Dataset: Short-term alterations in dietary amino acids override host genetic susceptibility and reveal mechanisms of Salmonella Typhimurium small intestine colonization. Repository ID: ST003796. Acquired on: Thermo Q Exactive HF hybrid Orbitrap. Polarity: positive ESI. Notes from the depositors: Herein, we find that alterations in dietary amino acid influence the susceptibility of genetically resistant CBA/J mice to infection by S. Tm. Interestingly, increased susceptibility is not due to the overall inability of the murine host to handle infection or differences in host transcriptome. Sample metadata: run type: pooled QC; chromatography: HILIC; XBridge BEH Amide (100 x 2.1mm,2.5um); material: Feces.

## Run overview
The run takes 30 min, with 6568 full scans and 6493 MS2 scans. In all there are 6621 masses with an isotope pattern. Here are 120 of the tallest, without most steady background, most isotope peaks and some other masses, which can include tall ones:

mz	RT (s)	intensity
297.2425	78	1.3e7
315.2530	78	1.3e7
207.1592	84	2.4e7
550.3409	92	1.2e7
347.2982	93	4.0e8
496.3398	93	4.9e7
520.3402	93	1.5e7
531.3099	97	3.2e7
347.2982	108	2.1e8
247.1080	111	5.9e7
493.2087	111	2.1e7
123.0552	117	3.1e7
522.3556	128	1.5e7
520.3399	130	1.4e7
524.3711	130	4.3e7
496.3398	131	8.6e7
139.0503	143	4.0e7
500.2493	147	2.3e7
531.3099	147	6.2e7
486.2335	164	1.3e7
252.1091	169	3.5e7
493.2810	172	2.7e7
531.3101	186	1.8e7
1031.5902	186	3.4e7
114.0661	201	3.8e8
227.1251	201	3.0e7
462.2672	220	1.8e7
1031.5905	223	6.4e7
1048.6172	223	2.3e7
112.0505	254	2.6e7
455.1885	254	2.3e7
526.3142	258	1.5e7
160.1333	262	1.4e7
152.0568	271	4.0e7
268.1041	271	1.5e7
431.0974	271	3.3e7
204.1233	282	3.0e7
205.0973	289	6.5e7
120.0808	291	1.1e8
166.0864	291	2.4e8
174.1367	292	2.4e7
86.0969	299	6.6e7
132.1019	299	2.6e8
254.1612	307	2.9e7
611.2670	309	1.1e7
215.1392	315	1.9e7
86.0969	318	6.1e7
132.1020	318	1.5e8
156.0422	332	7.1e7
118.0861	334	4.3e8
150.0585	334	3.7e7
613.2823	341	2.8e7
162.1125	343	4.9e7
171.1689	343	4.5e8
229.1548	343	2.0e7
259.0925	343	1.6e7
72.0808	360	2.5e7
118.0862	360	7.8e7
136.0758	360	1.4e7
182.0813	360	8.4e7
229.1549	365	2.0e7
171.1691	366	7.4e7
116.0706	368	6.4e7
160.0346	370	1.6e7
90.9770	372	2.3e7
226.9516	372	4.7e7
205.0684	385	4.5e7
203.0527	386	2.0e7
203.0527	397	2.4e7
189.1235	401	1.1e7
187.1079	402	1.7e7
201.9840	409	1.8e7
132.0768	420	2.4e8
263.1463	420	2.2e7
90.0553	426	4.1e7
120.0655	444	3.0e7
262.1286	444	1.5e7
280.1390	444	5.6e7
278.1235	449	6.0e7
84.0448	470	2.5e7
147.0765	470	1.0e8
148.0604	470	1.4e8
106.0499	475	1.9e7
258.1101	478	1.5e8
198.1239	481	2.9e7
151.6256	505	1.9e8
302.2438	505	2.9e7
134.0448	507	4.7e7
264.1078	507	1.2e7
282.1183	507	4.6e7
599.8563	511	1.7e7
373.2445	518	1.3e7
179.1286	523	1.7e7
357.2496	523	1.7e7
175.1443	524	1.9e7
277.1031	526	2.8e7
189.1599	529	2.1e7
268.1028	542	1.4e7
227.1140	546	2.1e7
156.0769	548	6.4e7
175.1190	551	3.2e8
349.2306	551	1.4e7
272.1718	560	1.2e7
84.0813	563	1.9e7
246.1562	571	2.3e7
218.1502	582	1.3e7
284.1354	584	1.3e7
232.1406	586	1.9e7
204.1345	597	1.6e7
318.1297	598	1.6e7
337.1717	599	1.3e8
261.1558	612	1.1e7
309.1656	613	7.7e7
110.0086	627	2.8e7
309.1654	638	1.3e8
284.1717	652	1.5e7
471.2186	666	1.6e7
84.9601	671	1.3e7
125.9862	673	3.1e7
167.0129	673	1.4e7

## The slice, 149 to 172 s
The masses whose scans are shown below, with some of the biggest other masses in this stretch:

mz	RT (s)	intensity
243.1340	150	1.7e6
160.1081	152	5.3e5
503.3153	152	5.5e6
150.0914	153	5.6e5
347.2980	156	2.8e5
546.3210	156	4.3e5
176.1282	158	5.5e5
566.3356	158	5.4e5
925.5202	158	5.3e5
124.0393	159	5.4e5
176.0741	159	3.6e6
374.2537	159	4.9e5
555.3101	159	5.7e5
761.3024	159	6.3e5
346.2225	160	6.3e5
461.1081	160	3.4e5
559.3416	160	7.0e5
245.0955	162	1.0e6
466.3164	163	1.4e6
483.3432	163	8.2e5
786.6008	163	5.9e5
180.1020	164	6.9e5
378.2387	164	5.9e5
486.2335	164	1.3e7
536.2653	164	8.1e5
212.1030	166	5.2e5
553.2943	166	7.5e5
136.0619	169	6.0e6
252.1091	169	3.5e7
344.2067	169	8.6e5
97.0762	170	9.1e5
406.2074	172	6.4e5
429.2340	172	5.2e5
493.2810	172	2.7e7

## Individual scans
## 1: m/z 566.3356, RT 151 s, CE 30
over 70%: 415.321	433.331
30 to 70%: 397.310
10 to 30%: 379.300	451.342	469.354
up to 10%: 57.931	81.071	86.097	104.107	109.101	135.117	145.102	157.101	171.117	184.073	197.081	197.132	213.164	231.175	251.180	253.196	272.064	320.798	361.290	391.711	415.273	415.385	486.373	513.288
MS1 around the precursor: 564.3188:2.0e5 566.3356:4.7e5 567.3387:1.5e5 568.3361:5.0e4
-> Ion C27H52NO9S+, likely [M+NH4]+ of C27H48O9S; structure open.

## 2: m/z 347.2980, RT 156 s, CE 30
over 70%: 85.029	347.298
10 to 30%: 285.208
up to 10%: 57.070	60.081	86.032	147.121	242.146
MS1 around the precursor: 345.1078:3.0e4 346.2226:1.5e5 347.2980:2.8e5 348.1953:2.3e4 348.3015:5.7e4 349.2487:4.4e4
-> Small ions: 85.029 C4H5O2+. Commonly read as 85.029 (the acylcarnitine marker), though other structures fit. Candidate ion formulas, none certain: C20H43O2S+ 0.10. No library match.

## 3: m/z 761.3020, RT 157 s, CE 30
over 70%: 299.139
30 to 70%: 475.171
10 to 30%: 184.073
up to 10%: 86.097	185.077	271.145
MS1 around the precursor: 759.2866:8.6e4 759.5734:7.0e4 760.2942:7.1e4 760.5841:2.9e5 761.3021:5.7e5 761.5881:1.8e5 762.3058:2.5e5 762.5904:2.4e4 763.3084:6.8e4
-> Ion C39H45N4O12+, likely [M+H]+ of C39H44N4O12; structure open. Class: Tetrapyrroles and derivatives.
Possible structures for C39H44N4O12 [M+H]+ (probability):
Bilirubin glucuronide, C=CC1=C(C)C(=Cc2[nH]c(Cc3[nH]c(C=C4NC(=O)C(C)=C4C=C)c(C)c3CCC(=O)O)c(CCC(=O)OC3OC(C(=O)O)C(O)C(O)C3O)c2C)NC1=O, p=0.16
mono(glucosyluronic acid)bilirubin, C=CC1=C(C)C(=Cc2[nH]c(Cc3[nH]c(C=C4NC(=O)C(C)=C4C=C)c(C)c3CCC(=O)OC3OC(C(=O)O)C(O)C(O)C3O)c(CCC(=O)O)c2C)NC1=O, p=0.15
C=CC1=C(C)C(=Cc2[nH]c(Cc3[nH]c(C=C4NC(=O)C(C)=C4C=C)c(C)c3CCC(=O)O)c(CCC(=O)OC3C(O)OC(C(=O)O)C(O)C3O)c2C)NC1=O, p=0.05
none of these, p=0.64
Peak formulas, by exact mass:
299.139 C17H19N2O3+
475.171 C23H27N2O9+

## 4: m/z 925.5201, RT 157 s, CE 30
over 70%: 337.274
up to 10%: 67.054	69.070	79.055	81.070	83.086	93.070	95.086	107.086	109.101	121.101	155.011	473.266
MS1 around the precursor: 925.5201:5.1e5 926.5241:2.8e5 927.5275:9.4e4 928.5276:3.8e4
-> [M+H]+ of C45H82O15P2; a weak lead is CCCCCC=CCC=CCCCCCCCC(=O)OCC(O)COP(=O)(O)OCC(O)COP(=O)(O)OCC(O)COC(=O)CCCCCCCC=CCC=CCCCCC or something close to it.
Peak formulas, by exact mass:
67.054 C5H7+
69.070 C5H9+
81.070 C6H9+
95.086 C7H11+
337.274 C21H37O3+
473.266 C24H42O7P+

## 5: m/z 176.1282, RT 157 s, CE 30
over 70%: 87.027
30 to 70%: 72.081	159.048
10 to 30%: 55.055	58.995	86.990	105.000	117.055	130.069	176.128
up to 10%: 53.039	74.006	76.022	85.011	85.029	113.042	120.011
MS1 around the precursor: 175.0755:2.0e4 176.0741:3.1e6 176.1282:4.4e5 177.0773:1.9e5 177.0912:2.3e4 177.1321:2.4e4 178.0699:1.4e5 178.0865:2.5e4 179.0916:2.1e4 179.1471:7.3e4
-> Small ions: 117.055 C5H9O3+, 72.081 C4H10N+, 55.055 C4H7+. No formula scored well. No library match. The spectrum may be mixed.

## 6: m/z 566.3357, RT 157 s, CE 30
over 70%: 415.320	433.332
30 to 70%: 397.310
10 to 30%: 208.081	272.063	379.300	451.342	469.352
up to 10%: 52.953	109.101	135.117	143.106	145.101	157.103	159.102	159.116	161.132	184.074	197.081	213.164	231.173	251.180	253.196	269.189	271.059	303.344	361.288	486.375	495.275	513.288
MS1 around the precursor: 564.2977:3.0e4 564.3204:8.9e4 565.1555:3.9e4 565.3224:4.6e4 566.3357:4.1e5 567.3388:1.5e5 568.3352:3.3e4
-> Ion C27H52NO9S+, likely [M+NH4]+ of C27H48O9S; structure open.

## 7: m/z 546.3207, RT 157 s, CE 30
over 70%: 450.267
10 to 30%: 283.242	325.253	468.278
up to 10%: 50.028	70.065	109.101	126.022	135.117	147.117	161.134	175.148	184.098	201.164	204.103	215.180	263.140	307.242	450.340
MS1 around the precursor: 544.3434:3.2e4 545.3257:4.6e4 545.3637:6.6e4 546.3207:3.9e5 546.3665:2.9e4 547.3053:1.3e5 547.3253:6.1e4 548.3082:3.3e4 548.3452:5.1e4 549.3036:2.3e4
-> Ion formula C26H48N3O7S+; adduct and structure open. This ion alone may not settle the call.
Peak formulas, by exact mass:
126.022 C2H8NO3S+
201.164 C15H21+
283.242 C21H31+
325.253 C23H33O+
450.267 C25H40NO4S+
468.278 C25H42NO5S+ (CH6N2O2 lost)

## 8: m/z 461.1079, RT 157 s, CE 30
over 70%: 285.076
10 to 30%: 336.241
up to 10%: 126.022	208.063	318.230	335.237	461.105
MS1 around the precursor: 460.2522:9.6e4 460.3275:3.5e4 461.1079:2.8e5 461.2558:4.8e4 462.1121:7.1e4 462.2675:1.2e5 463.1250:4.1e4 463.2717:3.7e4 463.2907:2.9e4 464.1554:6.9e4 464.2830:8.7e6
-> Best ion formula, uncertain: C22H21O11+.
Peak formulas, by exact mass:
285.076 C16H13O5+ (C6H8O6 lost)
461.105 C22H21O11+ precursor

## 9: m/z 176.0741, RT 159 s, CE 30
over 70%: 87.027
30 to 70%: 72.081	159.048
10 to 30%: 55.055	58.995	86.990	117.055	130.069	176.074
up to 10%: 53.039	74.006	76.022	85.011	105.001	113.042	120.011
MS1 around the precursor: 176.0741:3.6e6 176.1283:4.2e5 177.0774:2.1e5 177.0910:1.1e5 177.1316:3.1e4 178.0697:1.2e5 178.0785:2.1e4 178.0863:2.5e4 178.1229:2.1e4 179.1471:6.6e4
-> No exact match. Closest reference: S-allyl-L-cysteine, C=CCSCC(N)C(=O)O ([M+H]+ 162.0583), shifted by +14.0157 (+CH2). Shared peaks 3, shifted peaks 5. So [M+H]+ of C7H13NO2S. The formula is firmer than the structure.
Peak formulas, by exact mass:
55.055 C4H7+ (C3H7NO2S lost)
58.995 C2H3S+ (C5H11NO2 lost)
74.006 C2H4NS+ (C5H10O2 lost)
86.990 C3H3OS+ (C4H11NO lost)
87.027 C4H7S+ (C3H7NO2 lost)
113.042 C6H9S+ (CH5NO2 lost)
120.011 C3H6NO2S+ (C4H8 lost)
130.069 C6H12NS+ (CH2O2 lost)
159.048 C7H11O2S+ (NH3 lost)
176.074 C7H14NO2S+ precursor

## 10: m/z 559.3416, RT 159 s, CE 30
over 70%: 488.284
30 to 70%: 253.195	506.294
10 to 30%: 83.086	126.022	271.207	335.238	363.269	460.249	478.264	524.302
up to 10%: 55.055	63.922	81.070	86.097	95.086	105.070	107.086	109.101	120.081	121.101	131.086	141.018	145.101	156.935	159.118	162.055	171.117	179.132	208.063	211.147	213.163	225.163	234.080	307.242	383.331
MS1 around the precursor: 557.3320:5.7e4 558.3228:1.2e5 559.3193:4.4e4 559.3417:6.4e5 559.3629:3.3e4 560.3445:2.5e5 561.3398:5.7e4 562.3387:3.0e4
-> Small ions: 145.101 C11H13+, 120.081 C8H10N+, 107.086 C8H11+, 81.070 C6H9+, 55.055 C4H7+. No formula scored well. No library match.

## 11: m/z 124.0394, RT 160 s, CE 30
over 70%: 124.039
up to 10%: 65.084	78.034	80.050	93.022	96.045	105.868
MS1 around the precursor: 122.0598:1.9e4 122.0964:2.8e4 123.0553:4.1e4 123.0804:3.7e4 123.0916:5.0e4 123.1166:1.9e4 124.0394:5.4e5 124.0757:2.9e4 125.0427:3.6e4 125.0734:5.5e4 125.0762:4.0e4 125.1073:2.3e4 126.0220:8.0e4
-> [M+H]+ of C6H5NO2, probably nicotinic acid, O=C(O)c1cccnc1. Class: Pyridines and derivatives.
Possible structures for C6H5NO2 [M+H]+ (probability):
nicotinic acid, O=C(O)c1cccnc1, p=0.73
Isonicotinic acid, O=C(O)c1ccncc1, p=0.07
1,4-dihydrofuro[3,4-b]pyrrol-6-one, O=C1OCc2cc[nH]c21, p=0.03
none of these, p=0.17
Peak formulas, by exact mass:
78.034 C5H4N+ (CH2O2 lost)
80.050 C5H6N+ (CO2 lost)
96.045 C5H6NO+ (CO lost)
124.039 C6H6NO2+ precursor

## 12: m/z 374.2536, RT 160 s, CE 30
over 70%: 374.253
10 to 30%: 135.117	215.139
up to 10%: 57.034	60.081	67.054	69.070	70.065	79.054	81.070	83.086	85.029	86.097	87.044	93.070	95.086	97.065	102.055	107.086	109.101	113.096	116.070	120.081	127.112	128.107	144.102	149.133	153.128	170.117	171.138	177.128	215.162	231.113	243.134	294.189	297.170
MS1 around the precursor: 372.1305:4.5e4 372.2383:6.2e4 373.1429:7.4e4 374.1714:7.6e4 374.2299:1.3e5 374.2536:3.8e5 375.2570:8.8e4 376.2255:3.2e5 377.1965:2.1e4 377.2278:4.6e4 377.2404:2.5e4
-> Best ion formula, uncertain: C19H36NO6+. This spectrum alone may not be enough to confirm it.
Peak formulas, by exact mass:
57.034 C3H5O+
60.081 C3H10N+
67.054 C5H7+
69.070 C5H9+
70.065 C4H8N+
79.054 C6H7+
81.070 C6H9+
83.086 C6H11+
85.029 C4H5O2+
86.097 C5H12N+
87.044 C4H7O2+
93.070 C7H9+
95.086 C7H11+
97.065 C6H9O+
102.055 C4H8NO2+
107.086 C8H11+
109.101 C8H13+
113.096 C7H13O+
116.070 C5H10NO2+
120.081 C8H10N+
127.112 C8H15O+
128.107 C7H14NO+
135.117 C10H15+
144.102 C7H14NO2+
149.133 C11H17+
153.128 C10H17O+
170.117 C9H16NO2+
171.138 C10H19O2+
177.128 C12H17O+
297.170 C16H25O5+
374.253 C19H36NO6+ precursor

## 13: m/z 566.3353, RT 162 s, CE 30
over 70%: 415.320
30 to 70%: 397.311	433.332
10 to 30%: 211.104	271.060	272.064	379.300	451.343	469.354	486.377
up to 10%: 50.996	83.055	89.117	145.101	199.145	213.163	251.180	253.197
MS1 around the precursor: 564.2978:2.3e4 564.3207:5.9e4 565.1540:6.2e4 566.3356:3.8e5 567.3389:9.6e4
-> Ion C27H52NO9S+, likely [M+NH4]+ of C27H48O9S; structure open.

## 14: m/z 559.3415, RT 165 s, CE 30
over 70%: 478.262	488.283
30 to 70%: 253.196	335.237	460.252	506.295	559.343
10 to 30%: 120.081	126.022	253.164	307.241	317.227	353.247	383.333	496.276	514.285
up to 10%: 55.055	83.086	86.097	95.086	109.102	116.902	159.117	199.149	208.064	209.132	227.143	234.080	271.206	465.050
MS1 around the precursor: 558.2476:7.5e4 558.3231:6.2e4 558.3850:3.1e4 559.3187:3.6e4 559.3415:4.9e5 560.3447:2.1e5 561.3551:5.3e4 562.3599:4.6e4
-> Small ions: 159.117 C12H15+, 120.081 C8H10N+, 95.086 C7H11+, 86.097 C5H12N+, 55.055 C4H7+. Candidate ion formulas, none certain: C28H51N2O7S+ 0.11. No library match.

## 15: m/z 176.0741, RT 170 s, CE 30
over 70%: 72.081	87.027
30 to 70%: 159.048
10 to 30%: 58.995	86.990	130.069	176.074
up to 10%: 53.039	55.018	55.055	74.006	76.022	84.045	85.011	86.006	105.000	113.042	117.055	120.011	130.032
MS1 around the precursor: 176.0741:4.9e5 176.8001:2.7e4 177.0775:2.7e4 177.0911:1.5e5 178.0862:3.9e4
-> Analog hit: S-allyl-L-cysteine | C=CCSCC(N)C(=O)O | [M+H]+ | delta +14.0157 | +CH2. (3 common, 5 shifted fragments) Likely C7H13NO2S, observed as [M+H]+. The formula is firmer than the structure.
Peak formulas, by exact mass:
55.055 C4H7+ (C3H7NO2S lost)
58.995 C2H3S+ (C5H11NO2 lost)
74.006 C2H4NS+ (C5H10O2 lost)
86.990 C3H3OS+ (C4H11NO lost)
87.027 C4H7S+ (C3H7NO2 lost)
113.042 C6H9S+ (CH5NO2 lost)
120.011 C3H6NO2S+ (C4H8 lost)
130.069 C6H12NS+ (CH2O2 lost)
159.048 C7H11O2S+ (NH3 lost)
176.074 C7H14NO2S+ precursor

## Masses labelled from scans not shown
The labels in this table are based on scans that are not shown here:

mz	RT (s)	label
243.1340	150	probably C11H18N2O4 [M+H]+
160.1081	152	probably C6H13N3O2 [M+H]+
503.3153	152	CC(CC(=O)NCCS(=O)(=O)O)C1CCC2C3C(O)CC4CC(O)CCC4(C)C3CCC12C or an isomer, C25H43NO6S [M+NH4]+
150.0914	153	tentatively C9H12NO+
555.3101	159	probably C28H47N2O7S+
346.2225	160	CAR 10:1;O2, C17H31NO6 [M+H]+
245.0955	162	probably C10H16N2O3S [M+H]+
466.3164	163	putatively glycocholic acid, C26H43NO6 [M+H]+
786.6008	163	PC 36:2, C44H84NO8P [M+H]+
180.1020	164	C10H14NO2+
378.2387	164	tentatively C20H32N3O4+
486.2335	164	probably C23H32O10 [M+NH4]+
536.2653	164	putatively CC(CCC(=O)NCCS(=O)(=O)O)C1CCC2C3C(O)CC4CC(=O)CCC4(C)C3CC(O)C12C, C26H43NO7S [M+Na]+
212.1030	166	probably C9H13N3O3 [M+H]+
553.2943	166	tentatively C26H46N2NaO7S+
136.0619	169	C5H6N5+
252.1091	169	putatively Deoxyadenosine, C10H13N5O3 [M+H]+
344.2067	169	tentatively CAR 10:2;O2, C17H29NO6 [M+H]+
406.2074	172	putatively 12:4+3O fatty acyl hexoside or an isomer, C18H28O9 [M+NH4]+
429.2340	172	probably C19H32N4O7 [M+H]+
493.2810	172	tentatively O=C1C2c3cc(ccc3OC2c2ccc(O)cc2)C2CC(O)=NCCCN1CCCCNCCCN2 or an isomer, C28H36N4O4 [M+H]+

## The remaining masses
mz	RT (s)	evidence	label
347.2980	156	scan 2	unknown
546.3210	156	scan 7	probably C26H48N3O7S+
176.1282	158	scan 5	unknown
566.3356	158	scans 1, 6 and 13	probably C27H48O9S [M+NH4]+
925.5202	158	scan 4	tentatively CCCCCC=CCC=CCCCCCCCC(=O)OCC(O)COP(=O)(O)OCC(O)COP(=O)(O)OCC(O)COC(=O)CCCCCCCC=CCC=CCCCCC or an isomer, C45H82O15P2 [M+H]+
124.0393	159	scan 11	likely nicotinic acid, C6H5NO2 [M+H]+
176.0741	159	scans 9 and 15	probably C7H13NO2S [M+H]+
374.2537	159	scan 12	tentatively C19H36NO6+
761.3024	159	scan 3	probably C39H44N4O12 [M+H]+
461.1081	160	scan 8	tentatively C22H21O11+
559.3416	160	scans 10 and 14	unknown
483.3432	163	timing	probably [M+NH4]+ of the molecule that gives 466.3164 (putatively glycocholic acid)
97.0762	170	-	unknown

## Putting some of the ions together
- At 163 s, 2 masses probably come from one molecule, putatively glycocholic acid (C26H43NO6): 466.3164 [M+H]+ and 483.3432 [M+NH4]+.